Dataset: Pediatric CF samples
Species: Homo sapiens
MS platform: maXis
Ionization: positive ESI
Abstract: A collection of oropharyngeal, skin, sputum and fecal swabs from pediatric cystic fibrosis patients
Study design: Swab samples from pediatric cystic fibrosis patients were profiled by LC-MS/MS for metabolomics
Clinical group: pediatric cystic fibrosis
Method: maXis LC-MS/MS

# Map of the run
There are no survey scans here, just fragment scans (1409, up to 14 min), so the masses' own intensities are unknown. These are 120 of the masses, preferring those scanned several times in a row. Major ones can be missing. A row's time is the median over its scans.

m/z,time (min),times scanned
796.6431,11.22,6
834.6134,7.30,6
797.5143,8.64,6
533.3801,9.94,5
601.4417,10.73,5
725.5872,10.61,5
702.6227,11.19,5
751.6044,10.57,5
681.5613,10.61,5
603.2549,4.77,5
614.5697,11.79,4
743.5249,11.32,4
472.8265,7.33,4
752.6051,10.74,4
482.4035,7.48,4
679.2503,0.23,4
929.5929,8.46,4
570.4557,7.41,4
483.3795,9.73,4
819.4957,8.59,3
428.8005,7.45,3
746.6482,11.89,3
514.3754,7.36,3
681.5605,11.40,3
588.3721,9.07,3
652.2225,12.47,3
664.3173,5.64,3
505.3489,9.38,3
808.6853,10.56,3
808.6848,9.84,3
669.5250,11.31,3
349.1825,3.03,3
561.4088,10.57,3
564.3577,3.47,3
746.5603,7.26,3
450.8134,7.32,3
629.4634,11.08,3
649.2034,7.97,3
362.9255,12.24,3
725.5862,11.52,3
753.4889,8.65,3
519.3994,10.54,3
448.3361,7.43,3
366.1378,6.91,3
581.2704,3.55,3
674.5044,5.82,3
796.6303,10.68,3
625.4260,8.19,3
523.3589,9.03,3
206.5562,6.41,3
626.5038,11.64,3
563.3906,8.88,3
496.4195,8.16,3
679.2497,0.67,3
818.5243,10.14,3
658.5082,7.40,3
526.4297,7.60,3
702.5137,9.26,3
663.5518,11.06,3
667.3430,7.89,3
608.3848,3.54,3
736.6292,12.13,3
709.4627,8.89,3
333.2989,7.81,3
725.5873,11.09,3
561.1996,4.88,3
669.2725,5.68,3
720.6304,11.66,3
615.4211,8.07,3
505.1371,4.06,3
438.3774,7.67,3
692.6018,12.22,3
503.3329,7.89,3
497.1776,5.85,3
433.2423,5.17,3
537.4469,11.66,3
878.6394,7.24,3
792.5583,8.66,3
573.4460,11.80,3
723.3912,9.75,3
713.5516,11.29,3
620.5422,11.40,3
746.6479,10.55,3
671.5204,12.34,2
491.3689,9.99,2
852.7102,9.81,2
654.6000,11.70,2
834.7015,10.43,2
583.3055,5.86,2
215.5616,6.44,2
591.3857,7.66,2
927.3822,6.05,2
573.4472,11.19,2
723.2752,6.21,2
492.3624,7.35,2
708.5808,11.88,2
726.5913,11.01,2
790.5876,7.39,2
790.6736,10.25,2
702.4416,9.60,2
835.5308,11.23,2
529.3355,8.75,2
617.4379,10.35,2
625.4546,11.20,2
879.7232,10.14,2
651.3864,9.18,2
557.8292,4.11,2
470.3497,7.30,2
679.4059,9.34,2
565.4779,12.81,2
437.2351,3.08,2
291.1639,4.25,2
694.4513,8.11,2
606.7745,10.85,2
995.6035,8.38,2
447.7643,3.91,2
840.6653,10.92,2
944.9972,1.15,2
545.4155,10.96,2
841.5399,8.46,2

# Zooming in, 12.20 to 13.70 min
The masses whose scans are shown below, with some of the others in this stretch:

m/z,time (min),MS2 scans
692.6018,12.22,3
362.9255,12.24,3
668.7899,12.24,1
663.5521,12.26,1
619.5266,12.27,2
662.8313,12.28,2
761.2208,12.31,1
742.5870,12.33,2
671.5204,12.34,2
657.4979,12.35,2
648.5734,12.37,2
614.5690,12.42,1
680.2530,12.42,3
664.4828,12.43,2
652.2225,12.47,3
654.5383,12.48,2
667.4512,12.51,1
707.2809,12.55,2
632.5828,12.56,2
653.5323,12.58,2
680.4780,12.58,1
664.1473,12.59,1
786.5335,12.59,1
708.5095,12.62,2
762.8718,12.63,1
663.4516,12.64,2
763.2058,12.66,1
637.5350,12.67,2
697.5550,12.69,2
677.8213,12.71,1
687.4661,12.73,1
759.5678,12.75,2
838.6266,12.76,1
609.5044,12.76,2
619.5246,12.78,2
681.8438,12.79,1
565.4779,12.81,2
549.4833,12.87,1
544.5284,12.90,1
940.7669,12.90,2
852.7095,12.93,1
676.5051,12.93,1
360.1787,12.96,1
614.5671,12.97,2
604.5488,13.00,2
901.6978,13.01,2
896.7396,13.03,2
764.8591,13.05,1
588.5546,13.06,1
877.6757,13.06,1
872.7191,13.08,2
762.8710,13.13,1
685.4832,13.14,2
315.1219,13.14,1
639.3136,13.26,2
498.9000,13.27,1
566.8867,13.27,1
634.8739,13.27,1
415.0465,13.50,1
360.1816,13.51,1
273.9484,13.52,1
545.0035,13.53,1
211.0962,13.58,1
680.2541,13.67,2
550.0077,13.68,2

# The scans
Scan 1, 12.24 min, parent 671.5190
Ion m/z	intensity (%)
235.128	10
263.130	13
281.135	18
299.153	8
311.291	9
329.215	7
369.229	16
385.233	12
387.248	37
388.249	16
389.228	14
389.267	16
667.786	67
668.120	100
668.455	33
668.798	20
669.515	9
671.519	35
No annotation.

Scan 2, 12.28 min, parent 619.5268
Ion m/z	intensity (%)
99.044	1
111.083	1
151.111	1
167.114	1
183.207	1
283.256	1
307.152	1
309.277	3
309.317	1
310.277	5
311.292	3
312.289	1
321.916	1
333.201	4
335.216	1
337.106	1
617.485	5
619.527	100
Best ion formula, uncertain: C39H71O5+. This scan alone may not settle the call.

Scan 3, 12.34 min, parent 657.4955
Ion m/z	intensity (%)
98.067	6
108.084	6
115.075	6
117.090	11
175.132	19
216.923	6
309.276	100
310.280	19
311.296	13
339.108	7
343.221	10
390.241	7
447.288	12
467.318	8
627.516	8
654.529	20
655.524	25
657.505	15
Low-mass fragments fit 115.075 C6H11O2+.

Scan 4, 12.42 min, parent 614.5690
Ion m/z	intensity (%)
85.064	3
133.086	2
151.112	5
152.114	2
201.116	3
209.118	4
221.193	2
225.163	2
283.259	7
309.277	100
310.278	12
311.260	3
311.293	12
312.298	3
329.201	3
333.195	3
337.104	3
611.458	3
C37H76NO5+; most likely C37H72O5 as [M+NH4]+. No structure assigned. Confidence 0.79.
Peak assignments:
- 151.112 C10H15O+
- 309.277 C20H37O2+
- 311.293 C20H39O2+

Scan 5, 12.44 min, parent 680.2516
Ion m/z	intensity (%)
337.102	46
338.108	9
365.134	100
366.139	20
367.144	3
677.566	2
Ranked ion formulas (unconfirmed): C30H43NNaO15+ 0.37.

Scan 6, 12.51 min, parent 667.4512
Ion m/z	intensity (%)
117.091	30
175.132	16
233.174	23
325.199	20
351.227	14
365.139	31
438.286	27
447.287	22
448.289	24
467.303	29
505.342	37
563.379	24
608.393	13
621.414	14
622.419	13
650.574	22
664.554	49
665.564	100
Low-mass fragments fit 117.091 C6H13O2+.

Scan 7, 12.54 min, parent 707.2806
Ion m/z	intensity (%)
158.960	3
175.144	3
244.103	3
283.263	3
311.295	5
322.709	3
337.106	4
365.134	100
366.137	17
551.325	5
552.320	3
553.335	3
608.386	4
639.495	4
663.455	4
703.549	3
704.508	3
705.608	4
Best ion formula, uncertain: C40H44NaO10+. Confidence 0.65.
Peak assignments:
- 337.106 C20H17O5+
- 365.134 C20H22NaO5+

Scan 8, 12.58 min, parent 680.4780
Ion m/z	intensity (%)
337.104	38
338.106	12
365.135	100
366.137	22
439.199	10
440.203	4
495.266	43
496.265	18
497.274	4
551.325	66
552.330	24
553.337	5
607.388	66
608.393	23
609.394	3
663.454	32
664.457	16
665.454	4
Best ion formula, uncertain: C42H67NO4P+. This scan alone may not settle the call.

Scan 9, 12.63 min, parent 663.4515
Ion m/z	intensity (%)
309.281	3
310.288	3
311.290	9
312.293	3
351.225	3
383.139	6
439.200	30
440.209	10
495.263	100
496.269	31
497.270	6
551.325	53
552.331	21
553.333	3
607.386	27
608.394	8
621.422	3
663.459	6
[M+H]+, C42H63O4P, CC(C)(C)c1ccc(OP(=O)(Oc2ccc(C(C)(C)C)cc2C(C)(C)C)Oc2ccc(C(C)(C)C)cc2C(C)(C)C)c(C(C)(C)C)c1, Tris(2,4-di-tert-butylphenyl)phosphate [level 2]. Class: Organic phosphoric acids and derivatives.
Peak assignments:
- 383.139 C22H24O4P+
- 439.200 C26H32O4P+
- 495.263 C30H40O4P+
- 551.325 C34H48O4P+
- 663.459 C42H64O4P+ precursor

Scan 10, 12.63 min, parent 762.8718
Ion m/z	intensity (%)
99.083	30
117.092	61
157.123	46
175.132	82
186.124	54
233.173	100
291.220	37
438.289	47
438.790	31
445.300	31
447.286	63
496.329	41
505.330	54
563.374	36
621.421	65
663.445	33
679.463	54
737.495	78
Unassigned.

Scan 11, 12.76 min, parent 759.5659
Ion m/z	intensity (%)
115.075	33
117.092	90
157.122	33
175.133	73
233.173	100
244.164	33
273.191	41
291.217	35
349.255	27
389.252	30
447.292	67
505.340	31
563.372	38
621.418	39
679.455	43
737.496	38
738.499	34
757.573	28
Low-mass fragments fit 157.122 C9H17O2+, 115.075 C6H11O2+.

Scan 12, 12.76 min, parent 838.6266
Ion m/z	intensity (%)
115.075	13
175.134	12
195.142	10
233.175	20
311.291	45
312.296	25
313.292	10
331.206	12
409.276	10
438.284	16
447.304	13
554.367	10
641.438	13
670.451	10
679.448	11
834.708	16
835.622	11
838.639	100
Low-mass fragments fit 115.075 C6H11O2+.

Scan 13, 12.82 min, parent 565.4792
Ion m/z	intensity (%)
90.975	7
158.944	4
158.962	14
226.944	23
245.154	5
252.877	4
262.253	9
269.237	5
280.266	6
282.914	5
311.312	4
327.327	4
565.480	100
Best ion formula, uncertain: C33H66NaO5+. Another ion of the same compound would help confirm this.

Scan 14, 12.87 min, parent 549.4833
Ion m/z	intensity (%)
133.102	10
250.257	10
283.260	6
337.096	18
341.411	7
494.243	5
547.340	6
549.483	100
Best ion formula, uncertain: C33H66NaO4+. Another ion of the same compound would help confirm this.

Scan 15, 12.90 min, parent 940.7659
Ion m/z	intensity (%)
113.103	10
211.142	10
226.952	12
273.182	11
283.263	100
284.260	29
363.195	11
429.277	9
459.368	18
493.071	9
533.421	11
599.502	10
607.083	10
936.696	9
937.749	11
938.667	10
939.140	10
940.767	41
A weak lead: PA 52:3, C55H103O8P, [M+NH4]+. This scan alone may not settle the call. Confidence 0.65.
Peak assignments:
- 283.263 C18H35O2+
- 363.195 C24H27O3+
- 533.421 C33H57O5+
- 940.767 C55H107NO8P+ precursor

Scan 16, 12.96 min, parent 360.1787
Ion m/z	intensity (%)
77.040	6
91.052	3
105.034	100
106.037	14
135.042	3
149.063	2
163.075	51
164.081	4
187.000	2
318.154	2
Best ion formula, uncertain: C20H26NO5+. Confidence 0.63.
Peak assignments:
- 105.034 C7H5O+
- 163.075 C10H11O2+
Candidates for C20H22O5 [M+NH4]+, with the chance of each:
- 0.29 Di(propylene glycol) dibenzoate, CC(COCC(C)OC(=O)c1ccccc1)OC(=O)c1ccccc1
- 0.19 2-(2-benzoyloxypropoxy)propyl benzoate, CC(COC(=O)c1ccccc1)OCC(C)OC(=O)c1ccccc1
- 0.06 2-(1-benzoyloxypropan-2-yloxy)propyl benzoate, CC(COC(=O)c1ccccc1)OC(C)COC(=O)c1ccccc1
- 0.04 3-(3-benzoyloxypropoxy)propyl benzoate, O=C(OCCCOCCCOC(=O)c1ccccc1)c1ccccc1
- 0.42 something else

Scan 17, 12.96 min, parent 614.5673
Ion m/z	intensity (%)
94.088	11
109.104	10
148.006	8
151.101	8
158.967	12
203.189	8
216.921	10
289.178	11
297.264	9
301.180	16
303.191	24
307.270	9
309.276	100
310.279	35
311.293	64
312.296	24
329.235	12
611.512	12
Best ion formula, uncertain: C37H76NO5+. This scan alone may not settle the call.

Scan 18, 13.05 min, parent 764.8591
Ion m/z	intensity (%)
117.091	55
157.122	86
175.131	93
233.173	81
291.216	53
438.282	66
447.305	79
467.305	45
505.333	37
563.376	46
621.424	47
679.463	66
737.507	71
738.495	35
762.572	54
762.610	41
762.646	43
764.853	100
Low-mass fragments fit 157.122 C9H17O2+, 117.091 C6H13O2+.

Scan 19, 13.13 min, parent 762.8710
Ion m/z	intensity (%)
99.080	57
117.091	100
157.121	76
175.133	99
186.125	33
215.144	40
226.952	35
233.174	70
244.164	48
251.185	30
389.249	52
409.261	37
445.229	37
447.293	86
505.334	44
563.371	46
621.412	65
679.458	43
Low-mass fragments fit 117.091 C6H13O2+.

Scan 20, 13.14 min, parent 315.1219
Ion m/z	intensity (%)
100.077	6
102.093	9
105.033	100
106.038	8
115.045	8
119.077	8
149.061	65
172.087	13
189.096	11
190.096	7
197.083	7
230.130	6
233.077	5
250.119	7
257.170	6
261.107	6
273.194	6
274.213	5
[M+H]+ of C18H18O5, probably Diethylene glycol dibenzoate, O=C(OCCOCCOC(=O)c1ccccc1)c1ccccc1. This scan alone may not settle the call. Confidence 0.87.
Peak assignments:
- 105.033 C7H5O+ benzoyl
- 172.087 C12H12O+•
Candidates for C18H18O5 [M+H]+, with the chance of each:
- 0.87 Diethylene glycol dibenzoate, O=C(OCCOCCOC(=O)c1ccccc1)c1ccccc1
- 0.13 something else

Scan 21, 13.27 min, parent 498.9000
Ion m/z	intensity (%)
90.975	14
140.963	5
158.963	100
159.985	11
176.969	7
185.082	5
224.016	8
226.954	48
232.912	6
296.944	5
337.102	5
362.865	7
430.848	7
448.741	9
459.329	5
Likely salt cluster ion. Confidence 0.80.

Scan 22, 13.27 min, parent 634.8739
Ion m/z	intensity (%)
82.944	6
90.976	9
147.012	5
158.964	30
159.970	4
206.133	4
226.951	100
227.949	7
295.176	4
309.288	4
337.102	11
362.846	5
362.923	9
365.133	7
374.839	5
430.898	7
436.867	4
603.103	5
Likely salt cluster ion. This scan alone may not settle the call. Confidence 0.78.

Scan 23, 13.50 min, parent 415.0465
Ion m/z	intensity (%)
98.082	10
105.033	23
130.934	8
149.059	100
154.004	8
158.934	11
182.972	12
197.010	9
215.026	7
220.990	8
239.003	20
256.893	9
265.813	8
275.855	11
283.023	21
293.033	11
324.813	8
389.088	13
[M+H]+ of C15H15ClN4O6S; best candidate, uncertain: CCOC(=O)c1ccccc1S(=O)(=O)NC(=O)Nc1nc(Cl)cc(OC)n1. Confidence 0.68.
Peak assignments:
- 105.033 C7H5O+
- 130.934 C4ClOS+
Candidates for C15H15ClN4O6S [M+H]+, with the chance of each:
- 0.68 CCOC(=O)c1ccccc1S(=O)(=O)NC(=O)Nc1nc(Cl)cc(OC)n1
- 0.03 CCc1cccc(S(=O)(=O)NC(=O)Nc2nc(Cl)cc(OC)n2)c1C(=O)O
- 0.29 something else

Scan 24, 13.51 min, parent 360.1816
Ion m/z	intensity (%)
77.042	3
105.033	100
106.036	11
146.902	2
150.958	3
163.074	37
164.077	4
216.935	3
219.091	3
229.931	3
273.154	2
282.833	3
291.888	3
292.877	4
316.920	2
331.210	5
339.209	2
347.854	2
The ion is C20H26NO5+. This scan alone may not settle the call. Confidence 0.91.
Peak assignments:
- 105.033 C7H5O+
- 163.074 C10H11O2+

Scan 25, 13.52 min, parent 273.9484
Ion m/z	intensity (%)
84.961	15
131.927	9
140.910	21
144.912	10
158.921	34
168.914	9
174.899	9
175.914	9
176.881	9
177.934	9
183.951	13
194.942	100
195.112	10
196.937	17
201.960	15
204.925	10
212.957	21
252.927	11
Likely inorganic or metal-containing ion. Confidence 0.65.

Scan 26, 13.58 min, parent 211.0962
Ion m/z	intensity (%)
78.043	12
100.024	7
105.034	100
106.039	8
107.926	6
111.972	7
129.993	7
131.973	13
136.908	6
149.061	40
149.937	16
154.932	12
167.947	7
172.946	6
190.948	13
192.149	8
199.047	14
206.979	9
Best ion formula, uncertain: C11H15O4+.

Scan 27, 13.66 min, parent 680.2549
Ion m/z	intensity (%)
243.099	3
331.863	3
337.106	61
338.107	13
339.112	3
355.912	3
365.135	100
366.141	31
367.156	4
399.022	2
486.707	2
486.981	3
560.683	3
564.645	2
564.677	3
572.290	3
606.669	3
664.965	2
Ranked ion formulas (unconfirmed): C36H39N3NaO9+ 0.10.

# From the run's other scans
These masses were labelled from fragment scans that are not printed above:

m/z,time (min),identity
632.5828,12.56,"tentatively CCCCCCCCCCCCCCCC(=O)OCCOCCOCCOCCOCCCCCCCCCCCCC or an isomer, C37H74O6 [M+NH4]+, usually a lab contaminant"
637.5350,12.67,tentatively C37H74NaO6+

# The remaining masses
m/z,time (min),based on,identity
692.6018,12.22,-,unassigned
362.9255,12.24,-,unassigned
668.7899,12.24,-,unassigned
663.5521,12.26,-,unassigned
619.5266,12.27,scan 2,tentatively C39H71O5+
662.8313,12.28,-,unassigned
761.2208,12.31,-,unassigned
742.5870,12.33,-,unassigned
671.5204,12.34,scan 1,unassigned
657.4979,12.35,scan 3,unassigned
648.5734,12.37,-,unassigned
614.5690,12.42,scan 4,probably C37H72O5 [M+NH4]+
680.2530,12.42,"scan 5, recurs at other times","unassigned (perhaps background, or a peak's tail)"
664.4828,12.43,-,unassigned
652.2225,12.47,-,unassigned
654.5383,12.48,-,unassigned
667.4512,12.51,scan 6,unassigned
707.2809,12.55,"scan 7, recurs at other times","tentatively C40H44NaO10+ (perhaps background, or a peak's tail)"
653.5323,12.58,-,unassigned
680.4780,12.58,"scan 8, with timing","probably [M+NH4]+ of the molecule that gives 663.4516 (putatively Tris(2,4-di-tert-butylphenyl)phosphate), usually a lab contaminant"
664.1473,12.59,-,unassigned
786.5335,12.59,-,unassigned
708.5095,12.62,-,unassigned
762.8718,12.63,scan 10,unassigned
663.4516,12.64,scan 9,"putatively Tris(2,4-di-tert-butylphenyl)phosphate, C42H63O4P [M+H]+, usually a lab contaminant"
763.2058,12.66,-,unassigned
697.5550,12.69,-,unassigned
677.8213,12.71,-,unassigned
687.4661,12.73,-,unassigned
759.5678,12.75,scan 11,unassigned
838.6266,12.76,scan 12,unassigned
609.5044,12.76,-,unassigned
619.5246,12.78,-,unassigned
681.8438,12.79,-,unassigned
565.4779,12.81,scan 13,tentatively C33H66NaO5+
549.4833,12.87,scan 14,tentatively C33H66NaO4+
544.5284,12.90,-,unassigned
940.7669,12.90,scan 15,"tentatively PA 52:3, C55H103O8P [M+NH4]+"
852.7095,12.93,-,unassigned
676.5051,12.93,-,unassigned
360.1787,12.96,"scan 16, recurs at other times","tentatively C20H26NO5+ (perhaps background, or a peak's tail)"
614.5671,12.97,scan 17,tentatively C37H76NO5+
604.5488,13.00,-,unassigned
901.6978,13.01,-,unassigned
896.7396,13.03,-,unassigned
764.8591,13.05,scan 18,unassigned
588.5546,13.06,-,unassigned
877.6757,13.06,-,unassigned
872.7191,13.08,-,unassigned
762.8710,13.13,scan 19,unassigned
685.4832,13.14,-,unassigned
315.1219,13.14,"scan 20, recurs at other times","likely Diethylene glycol dibenzoate, C18H18O5 [M+H]+, usually a lab contaminant (perhaps background, or a peak's tail)"
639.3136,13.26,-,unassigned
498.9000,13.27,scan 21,probably a salt cluster ion
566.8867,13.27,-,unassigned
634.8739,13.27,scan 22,probably a salt cluster ion
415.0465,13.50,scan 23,"tentatively CCOC(=O)c1ccccc1S(=O)(=O)NC(=O)Nc1nc(Cl)cc(OC)n1, C15H15ClN4O6S [M+H]+"
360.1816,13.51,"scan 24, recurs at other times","probably C20H26NO5+ (perhaps background, or a peak's tail)"
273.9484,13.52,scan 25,probably an inorganic or metal-containing ion
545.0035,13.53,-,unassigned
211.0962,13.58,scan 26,tentatively C11H15O4+
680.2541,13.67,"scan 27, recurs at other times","unassigned (perhaps background, or a peak's tail)"
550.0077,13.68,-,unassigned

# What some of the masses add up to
- At 12.64 min, 2 masses probably come from one molecule, putatively Tris(2,4-di-tert-butylphenyl)phosphate (C42H63O4P), usually a lab contaminant: 663.4516 [M+H]+ and 680.4780 [M+NH4]+.